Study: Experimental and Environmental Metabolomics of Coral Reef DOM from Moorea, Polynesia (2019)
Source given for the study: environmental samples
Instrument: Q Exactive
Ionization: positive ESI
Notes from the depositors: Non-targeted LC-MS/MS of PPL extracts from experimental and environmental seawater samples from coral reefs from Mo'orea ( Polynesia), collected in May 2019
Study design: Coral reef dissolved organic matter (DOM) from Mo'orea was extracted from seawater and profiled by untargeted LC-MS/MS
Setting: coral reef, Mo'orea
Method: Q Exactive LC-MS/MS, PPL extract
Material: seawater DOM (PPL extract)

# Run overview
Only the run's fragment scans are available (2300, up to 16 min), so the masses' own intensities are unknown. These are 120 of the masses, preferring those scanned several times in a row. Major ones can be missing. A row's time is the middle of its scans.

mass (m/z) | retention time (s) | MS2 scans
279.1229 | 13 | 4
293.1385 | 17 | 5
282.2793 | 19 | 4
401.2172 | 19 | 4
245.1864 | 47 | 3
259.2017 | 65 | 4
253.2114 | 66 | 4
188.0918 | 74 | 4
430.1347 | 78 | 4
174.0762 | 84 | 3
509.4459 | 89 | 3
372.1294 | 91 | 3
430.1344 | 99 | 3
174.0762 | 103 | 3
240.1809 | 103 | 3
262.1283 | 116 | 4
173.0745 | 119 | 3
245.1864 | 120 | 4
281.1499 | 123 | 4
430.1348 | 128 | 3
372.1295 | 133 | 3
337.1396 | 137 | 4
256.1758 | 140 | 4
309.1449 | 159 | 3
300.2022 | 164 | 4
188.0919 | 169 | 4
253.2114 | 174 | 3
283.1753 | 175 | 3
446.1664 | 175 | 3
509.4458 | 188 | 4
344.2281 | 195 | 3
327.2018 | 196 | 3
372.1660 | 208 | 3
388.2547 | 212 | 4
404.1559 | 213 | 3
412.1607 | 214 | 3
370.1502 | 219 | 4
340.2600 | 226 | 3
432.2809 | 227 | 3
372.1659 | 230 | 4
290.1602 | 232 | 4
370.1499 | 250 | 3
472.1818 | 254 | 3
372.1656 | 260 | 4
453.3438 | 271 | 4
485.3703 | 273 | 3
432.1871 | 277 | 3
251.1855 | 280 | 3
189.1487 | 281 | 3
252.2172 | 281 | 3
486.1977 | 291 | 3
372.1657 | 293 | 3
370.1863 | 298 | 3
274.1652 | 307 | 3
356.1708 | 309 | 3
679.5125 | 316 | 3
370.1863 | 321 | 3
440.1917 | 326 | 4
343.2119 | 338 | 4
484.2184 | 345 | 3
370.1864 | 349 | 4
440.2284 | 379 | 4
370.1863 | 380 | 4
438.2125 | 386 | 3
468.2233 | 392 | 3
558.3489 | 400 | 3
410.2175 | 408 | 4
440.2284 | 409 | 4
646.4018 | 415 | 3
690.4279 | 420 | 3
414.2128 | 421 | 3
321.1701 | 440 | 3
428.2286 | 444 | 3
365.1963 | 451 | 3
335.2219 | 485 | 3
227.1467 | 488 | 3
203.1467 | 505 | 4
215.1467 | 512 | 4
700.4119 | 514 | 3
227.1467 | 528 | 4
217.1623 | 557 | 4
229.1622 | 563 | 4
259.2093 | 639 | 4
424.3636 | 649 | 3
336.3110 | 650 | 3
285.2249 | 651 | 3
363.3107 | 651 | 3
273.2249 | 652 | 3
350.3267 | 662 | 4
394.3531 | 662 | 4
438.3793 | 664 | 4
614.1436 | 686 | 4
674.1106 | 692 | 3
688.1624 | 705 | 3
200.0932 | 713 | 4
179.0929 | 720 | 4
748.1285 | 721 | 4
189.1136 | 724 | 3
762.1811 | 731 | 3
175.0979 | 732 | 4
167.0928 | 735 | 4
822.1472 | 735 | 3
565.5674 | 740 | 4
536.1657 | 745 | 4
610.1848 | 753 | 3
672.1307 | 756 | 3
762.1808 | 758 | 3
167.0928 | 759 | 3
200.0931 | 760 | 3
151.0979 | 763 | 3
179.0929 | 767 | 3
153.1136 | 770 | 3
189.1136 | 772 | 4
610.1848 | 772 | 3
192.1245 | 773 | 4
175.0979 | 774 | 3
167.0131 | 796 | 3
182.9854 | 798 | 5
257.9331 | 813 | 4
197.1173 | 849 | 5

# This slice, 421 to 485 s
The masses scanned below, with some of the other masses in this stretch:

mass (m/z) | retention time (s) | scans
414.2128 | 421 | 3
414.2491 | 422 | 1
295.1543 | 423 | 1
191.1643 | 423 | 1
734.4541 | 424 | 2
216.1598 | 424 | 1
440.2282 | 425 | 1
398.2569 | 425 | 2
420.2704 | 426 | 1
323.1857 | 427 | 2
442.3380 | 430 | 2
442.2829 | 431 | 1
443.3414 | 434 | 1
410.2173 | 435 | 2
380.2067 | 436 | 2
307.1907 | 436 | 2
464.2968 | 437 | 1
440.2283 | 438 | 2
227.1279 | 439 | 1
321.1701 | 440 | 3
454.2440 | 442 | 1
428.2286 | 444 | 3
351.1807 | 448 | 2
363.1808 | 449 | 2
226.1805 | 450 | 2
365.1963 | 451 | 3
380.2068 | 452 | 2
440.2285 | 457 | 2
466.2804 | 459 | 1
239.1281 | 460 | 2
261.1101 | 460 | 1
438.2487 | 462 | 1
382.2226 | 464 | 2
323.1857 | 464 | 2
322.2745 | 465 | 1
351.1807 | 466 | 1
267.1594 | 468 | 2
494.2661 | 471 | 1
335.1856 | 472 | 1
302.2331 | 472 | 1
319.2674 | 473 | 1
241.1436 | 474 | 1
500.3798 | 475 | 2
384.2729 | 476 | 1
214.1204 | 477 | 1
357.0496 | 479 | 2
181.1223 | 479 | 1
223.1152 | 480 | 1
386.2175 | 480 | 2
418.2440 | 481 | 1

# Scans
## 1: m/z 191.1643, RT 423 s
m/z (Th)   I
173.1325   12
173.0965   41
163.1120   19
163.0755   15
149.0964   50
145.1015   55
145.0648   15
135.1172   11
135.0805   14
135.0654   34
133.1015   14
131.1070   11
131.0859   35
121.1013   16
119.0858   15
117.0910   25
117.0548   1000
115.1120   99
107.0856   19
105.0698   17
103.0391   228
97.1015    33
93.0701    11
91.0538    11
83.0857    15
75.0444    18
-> Tentative composition C10H23O3+. This ion alone may not settle the call. Some main peaks are unassigned, so the spectrum may be mixed.

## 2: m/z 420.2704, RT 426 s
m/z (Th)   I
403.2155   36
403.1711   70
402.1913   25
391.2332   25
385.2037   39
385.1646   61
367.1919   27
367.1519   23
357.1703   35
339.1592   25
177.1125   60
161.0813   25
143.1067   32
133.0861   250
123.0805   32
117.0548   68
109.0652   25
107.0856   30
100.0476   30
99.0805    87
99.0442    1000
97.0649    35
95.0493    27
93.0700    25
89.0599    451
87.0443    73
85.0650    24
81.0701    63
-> Fragments with one fitting formula: 133.0861 C6H13O3+, 99.0805 C6H11O+, 99.0442 C5H7O2+, 89.0599 C4H9O2+, 87.0443 C4H7O2+. Commonly read as 133.0861 (polyethylene glycol unit), 89.0599 (polyethylene glycol unit), though other structures fit. Formula: undetermined. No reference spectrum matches.

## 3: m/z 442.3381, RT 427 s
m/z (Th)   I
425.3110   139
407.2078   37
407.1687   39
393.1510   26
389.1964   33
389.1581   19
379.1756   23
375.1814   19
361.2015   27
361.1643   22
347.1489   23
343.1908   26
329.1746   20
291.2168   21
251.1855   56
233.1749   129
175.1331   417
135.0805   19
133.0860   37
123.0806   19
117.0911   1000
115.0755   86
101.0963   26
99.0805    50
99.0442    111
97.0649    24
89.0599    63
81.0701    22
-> Precursor loses NH3 to 425.3110. Peaks explained: 425.3110 C21H45O8+, 175.1331 C9H19O3+, 117.0911 C6H13O2+. Likely PPG (7), CC(O)COC(C)COC(C)COC(C)COC(C)COC(C)COC(C)CO (C21H44O8, [M+NH4]+). (p = 0.73). Likely class: Organooxygen compounds.
Structure candidates for C21H44O8 [M+NH4]+, most likely first:
- 0.73 PPG (7), CC(O)COC(C)COC(C)COC(C)COC(C)COC(C)COC(C)CO
- 0.04 CC(O)COCC(C)OCC(C)OCC(C)OCC(C)OCC(C)OCC(C)O
- 0.23 none of these

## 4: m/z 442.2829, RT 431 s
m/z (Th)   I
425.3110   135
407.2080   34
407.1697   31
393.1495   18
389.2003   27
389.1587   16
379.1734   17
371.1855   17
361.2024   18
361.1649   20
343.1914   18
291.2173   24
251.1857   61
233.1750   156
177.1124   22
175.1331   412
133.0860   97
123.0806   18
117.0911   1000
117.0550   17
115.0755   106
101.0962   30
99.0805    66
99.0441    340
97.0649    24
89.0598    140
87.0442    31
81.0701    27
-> Fragments with one fitting formula: 133.0860 C6H13O3+, 117.0911 C6H13O2+, 115.0755 C6H11O2+, 99.0441 C5H7O2+, 89.0598 C4H9O2+. Formula: undetermined. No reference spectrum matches.

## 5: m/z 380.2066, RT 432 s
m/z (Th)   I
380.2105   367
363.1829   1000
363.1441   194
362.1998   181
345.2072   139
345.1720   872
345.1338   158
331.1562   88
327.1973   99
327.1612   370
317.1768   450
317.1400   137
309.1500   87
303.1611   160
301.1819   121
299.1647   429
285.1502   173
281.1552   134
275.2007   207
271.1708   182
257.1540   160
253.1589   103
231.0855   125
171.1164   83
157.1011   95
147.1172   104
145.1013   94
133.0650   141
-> Composition C20H30NO6+; not identified further. This scan alone may not settle the call.

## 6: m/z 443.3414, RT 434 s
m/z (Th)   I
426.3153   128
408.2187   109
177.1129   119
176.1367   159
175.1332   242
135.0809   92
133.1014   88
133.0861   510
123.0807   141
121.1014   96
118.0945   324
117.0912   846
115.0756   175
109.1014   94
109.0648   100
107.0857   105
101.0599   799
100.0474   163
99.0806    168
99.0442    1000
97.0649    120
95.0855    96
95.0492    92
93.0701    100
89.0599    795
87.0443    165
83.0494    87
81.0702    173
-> Precursor loses NH3 to 426.3153. [M+NH4]+ of C21H44O8; a weak lead is PPG (7), CC(O)COC(C)COC(C)COC(C)COC(C)COC(C)COC(C)CO or something close to it. (p = 0.66) Likely class: Organooxygen compounds. The selected precursor is its M+1 isotope peak.

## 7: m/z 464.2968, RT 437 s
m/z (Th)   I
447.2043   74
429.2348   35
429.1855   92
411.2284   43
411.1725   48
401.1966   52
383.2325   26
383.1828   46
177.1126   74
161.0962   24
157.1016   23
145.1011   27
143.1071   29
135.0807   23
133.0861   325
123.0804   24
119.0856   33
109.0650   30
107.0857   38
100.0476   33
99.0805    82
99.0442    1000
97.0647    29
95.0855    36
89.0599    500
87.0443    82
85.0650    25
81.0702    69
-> Fragments with one fitting formula: 133.0861 C6H13O3+, 99.0805 C6H11O+, 99.0442 C5H7O2+, 89.0599 C4H9O2+, 87.0443 C4H7O2+. Commonly read as 133.0861 (polyethylene glycol unit), 89.0599 (polyethylene glycol unit), though other structures fit. Candidate ion formulas, none certain: C21H42N3O8+, score 0.14. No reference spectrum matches.

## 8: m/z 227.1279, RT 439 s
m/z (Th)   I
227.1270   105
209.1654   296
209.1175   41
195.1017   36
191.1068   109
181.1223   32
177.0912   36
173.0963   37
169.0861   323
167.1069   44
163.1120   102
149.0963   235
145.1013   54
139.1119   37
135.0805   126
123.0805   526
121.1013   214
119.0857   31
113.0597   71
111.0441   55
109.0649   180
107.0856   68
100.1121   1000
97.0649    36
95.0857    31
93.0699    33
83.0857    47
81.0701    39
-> Precursor loses 2 H2O to 191.1068, CH2O2 + H2O to 163.1120. Fragments: 169.0861 C9H13O3+, 149.0963 C10H13O+, 135.0805 C9H11O+, 123.0805 C8H11O+, 121.1013 C9H13+, 109.0649 C7H9O+. Likely formula C12H18O4 ([M+H]+, ion C12H19O4+). (p = 0.84)

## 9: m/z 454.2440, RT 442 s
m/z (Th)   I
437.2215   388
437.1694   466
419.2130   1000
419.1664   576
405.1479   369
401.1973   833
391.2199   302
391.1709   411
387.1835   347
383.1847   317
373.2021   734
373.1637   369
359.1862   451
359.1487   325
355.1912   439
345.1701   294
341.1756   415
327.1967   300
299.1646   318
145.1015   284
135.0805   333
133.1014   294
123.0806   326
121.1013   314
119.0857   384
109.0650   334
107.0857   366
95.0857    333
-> Fragments: 401.1973 C23H29O6+, 373.2021 C22H29O5+, 359.1862 C21H27O5+, 355.1912 C22H27O4+, 341.1756 C21H25O4+, 119.0857 C9H11+. Composition C23H36NO8+; not identified further. (p = 0.99)

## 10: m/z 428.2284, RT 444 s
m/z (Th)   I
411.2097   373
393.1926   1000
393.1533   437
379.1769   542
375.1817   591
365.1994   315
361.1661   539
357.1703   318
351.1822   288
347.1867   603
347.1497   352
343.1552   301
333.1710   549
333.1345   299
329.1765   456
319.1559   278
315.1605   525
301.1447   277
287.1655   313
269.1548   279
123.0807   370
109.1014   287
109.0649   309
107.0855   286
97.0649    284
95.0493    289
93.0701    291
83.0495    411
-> Precursor loses H2O + NH3 to 393.1926. Fragments: 375.1817 C21H27O6+, 361.1661 C20H25O6+, 347.1867 C20H27O5+, 333.1710 C19H25O5+, 315.1605 C19H23O4+, 83.0495 C5H7O+. Likely formula C21H30O8 ([M+NH4]+, ion C21H34NO8+). (p = 0.96)

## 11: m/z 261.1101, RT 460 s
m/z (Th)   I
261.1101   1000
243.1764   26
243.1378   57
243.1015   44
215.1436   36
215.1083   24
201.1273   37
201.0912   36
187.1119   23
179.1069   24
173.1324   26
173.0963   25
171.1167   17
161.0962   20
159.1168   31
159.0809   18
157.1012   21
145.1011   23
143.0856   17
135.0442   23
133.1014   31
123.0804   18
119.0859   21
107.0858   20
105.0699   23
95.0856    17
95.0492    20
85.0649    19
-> Fragment formulas: 201.0912 C13H13O2+, 179.1069 C11H15O2+, 173.0963 C12H13O+, 159.1168 C12H15+, 135.0442 C8H7O2+, 133.1014 C10H13+. Likely formula C13H18O4 ([M+Na]+, ion C13H18NaO4+). (p = 0.81)

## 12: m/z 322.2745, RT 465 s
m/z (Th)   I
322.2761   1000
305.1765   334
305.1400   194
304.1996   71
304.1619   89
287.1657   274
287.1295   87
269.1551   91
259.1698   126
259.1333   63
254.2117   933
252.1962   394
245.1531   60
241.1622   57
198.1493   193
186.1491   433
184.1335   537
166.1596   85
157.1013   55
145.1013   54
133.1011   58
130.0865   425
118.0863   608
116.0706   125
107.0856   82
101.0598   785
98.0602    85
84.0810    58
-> Precursor loses C5H8 to 254.2117. Assigned ions: 254.2117 C15H28NO2+, 186.1491 C10H20NO2+, 184.1335 C10H18NO2+, 130.0865 C6H12NO2+, 118.0863 C5H12NO2+, 101.0598 C5H9O2+. Likely formula C20H35NO2 ([M+H]+, ion C20H36NO2+). (p = 0.81)

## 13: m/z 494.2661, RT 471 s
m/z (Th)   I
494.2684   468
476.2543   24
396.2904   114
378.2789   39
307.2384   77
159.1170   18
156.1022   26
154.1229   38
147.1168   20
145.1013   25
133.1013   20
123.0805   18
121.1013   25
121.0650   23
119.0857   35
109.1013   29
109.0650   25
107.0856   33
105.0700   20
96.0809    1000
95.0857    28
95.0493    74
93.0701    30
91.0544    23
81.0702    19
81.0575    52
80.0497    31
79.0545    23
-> Precursor loses H3PO4 to 396.2904. Fragments with one fitting formula: 96.0809 C6H10N+, 95.0493 C6H7O+. Candidate ion formulas, none certain: C28H36N3O5+, score 0.35. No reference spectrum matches.

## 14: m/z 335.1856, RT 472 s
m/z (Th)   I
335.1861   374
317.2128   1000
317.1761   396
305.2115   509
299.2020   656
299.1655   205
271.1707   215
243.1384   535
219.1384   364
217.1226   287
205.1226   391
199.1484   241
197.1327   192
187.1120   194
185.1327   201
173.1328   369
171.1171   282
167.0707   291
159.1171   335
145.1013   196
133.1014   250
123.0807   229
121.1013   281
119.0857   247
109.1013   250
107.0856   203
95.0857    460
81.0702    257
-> Precursor loses H2O to 317.1761, 2 H2O to 299.1655, CH2O2 + H2O to 271.1707, C6H10O5 to 173.1328. Composition C19H27O5+; not identified further. This scan alone may not settle the call. (p = 0.97)

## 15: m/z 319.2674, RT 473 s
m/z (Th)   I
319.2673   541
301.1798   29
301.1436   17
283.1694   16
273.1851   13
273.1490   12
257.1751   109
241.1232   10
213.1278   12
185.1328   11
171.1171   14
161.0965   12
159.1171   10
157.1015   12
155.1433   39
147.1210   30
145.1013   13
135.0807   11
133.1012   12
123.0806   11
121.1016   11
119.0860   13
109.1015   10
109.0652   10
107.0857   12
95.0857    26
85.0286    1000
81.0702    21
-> Tentative composition C17H36NO4+. The selected precursor is its M+1 isotope peak. (p = 0.53)

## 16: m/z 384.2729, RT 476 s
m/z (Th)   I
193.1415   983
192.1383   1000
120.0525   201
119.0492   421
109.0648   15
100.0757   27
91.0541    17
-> Tentative composition C24H35N2O2+. The selected precursor is its M+1 isotope peak. (p = 0.88)

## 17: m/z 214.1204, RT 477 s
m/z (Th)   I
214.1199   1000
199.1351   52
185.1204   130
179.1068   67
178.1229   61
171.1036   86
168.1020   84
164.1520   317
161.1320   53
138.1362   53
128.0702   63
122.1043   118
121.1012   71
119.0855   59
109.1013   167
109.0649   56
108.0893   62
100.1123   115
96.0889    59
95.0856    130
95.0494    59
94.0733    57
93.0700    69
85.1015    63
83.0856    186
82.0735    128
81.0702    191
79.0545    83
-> Tentative composition C12H17NNaO+. This scan alone may not settle the call.

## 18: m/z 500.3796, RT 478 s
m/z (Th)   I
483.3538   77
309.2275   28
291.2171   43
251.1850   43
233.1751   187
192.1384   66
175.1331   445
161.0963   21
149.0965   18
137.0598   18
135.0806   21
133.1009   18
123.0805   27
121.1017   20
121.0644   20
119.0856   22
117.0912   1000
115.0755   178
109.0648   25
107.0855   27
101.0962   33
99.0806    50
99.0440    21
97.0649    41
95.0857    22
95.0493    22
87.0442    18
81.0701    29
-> Fragment formulas: 233.1751 C12H25O4+, 175.1331 C9H19O3+, 117.0912 C6H13O2+. Likely PPG (8), CC(O)COC(C)COC(C)COC(C)COC(C)COC(C)COC(C)COC(C)CO (C24H50O9, [M+NH4]+). (p = 0.75). Likely class: Organooxygen compounds.
Structure candidates for C24H50O9 [M+NH4]+, most likely first:
- 0.75 PPG (8), CC(O)COC(C)COC(C)COC(C)COC(C)COC(C)COC(C)COC(C)CO
- 0.05 OCCCOCCCOCCCOCCCOCCCOCCCOCCCOCCCO
- 0.04 CC(O)COC(C)COC(C)COC(C)COCC(C)OCC(C)OCC(C)OCC(C)O
- 0.16 none of these

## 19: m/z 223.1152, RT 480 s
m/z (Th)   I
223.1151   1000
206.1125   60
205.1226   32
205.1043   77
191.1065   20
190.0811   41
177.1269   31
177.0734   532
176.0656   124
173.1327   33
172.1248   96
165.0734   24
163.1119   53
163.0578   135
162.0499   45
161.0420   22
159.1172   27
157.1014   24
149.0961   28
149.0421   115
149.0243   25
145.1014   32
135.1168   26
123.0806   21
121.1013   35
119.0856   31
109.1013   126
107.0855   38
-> Precursor loses H2O to 205.1043, C2H6O to 177.0734. Fragment formulas: 177.0734 C11H13S+, 163.0578 C10H11S+, 109.1013 C8H13+. Likely formula C13H18OS ([M+H]+, ion C13H19OS+). (p = 0.82)

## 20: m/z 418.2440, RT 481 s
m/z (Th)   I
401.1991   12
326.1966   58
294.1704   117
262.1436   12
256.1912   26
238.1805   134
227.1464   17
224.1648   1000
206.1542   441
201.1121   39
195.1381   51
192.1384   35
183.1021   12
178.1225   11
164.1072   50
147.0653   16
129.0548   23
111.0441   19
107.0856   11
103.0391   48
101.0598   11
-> Precursor loses C6H12O6 to 238.1805. Fragments: 326.1966 C17H28NO5+, 238.1805 C14H24NO2+, 224.1648 C13H22NO2+, 206.1542 C13H20NO+, 195.1381 C12H19O2+, 164.1072 C10H14NO+. Tentative composition C20H36NO8+. (p = 0.74)

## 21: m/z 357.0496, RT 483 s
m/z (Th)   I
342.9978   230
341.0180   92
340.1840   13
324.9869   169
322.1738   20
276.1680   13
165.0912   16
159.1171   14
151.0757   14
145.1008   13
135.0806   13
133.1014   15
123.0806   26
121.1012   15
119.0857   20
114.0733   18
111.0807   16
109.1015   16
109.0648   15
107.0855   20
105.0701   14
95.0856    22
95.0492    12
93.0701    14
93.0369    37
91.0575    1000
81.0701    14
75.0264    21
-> Candidate ion formulas, none certain: C15H18ClN2O2S2+, score 0.16. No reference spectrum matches.

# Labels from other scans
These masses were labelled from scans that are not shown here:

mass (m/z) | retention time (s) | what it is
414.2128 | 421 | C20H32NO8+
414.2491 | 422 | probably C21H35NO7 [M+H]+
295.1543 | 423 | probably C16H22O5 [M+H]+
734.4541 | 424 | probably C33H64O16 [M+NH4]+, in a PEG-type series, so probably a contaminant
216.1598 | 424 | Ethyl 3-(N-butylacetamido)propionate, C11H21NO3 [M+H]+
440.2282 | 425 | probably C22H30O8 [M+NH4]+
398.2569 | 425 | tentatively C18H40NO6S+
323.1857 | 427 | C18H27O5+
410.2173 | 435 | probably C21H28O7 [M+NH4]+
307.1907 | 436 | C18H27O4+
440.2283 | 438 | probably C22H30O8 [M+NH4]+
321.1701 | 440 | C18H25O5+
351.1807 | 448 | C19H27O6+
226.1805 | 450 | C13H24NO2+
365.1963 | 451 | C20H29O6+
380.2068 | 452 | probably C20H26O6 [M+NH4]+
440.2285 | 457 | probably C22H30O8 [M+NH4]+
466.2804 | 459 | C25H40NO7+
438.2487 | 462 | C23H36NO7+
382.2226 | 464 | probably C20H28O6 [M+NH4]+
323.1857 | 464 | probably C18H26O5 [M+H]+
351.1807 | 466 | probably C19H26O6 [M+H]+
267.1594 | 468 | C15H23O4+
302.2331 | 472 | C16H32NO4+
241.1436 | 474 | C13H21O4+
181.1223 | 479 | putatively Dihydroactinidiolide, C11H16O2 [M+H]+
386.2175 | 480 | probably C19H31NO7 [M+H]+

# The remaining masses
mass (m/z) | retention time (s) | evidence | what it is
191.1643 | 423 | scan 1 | tentatively C10H23O3+ (the spectrum may be mixed)
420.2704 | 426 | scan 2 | unlabelled
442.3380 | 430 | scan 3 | likely PPG (7), C21H44O8 [M+NH4]+, usually a lab contaminant
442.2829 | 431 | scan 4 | unlabelled
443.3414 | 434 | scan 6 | perhaps an isotope peak of C21H48NO8+
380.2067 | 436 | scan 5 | probably C20H30NO6+
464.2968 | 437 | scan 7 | unlabelled
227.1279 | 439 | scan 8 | probably C12H18O4 [M+H]+
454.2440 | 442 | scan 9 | C23H36NO8+
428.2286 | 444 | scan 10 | probably C21H30O8 [M+NH4]+
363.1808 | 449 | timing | probably [M+H]+ of the molecule that gives 380.2068 (C20H26O6)
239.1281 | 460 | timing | probably [M+H]+ of the molecule that gives 261.1101 (C13H18O4)
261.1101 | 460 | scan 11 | probably C13H18O4 [M+Na]+
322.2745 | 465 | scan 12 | probably C20H35NO2 [M+H]+
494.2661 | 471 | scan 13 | unlabelled
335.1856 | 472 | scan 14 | probably C19H27O5+
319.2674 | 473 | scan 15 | perhaps an isotope peak of C17H36NO4+
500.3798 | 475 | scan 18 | likely PPG (8), C24H50O9 [M+NH4]+, usually a lab contaminant
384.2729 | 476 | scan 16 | perhaps an isotope peak of C24H35N2O2+
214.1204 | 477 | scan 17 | tentatively C12H17NNaO+
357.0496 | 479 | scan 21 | unlabelled
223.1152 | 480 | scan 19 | probably C13H18OS [M+H]+
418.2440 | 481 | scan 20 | tentatively C20H36NO8+

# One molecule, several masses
- At 452 s, 2 masses probably come from one molecule, C20H26O6: 380.2068 [M+NH4]+ and 363.1808 [M+H]+.
- At 460 s, 2 masses probably come from one molecule, C13H18O4: 261.1101 [M+Na]+ and 239.1281 [M+H]+.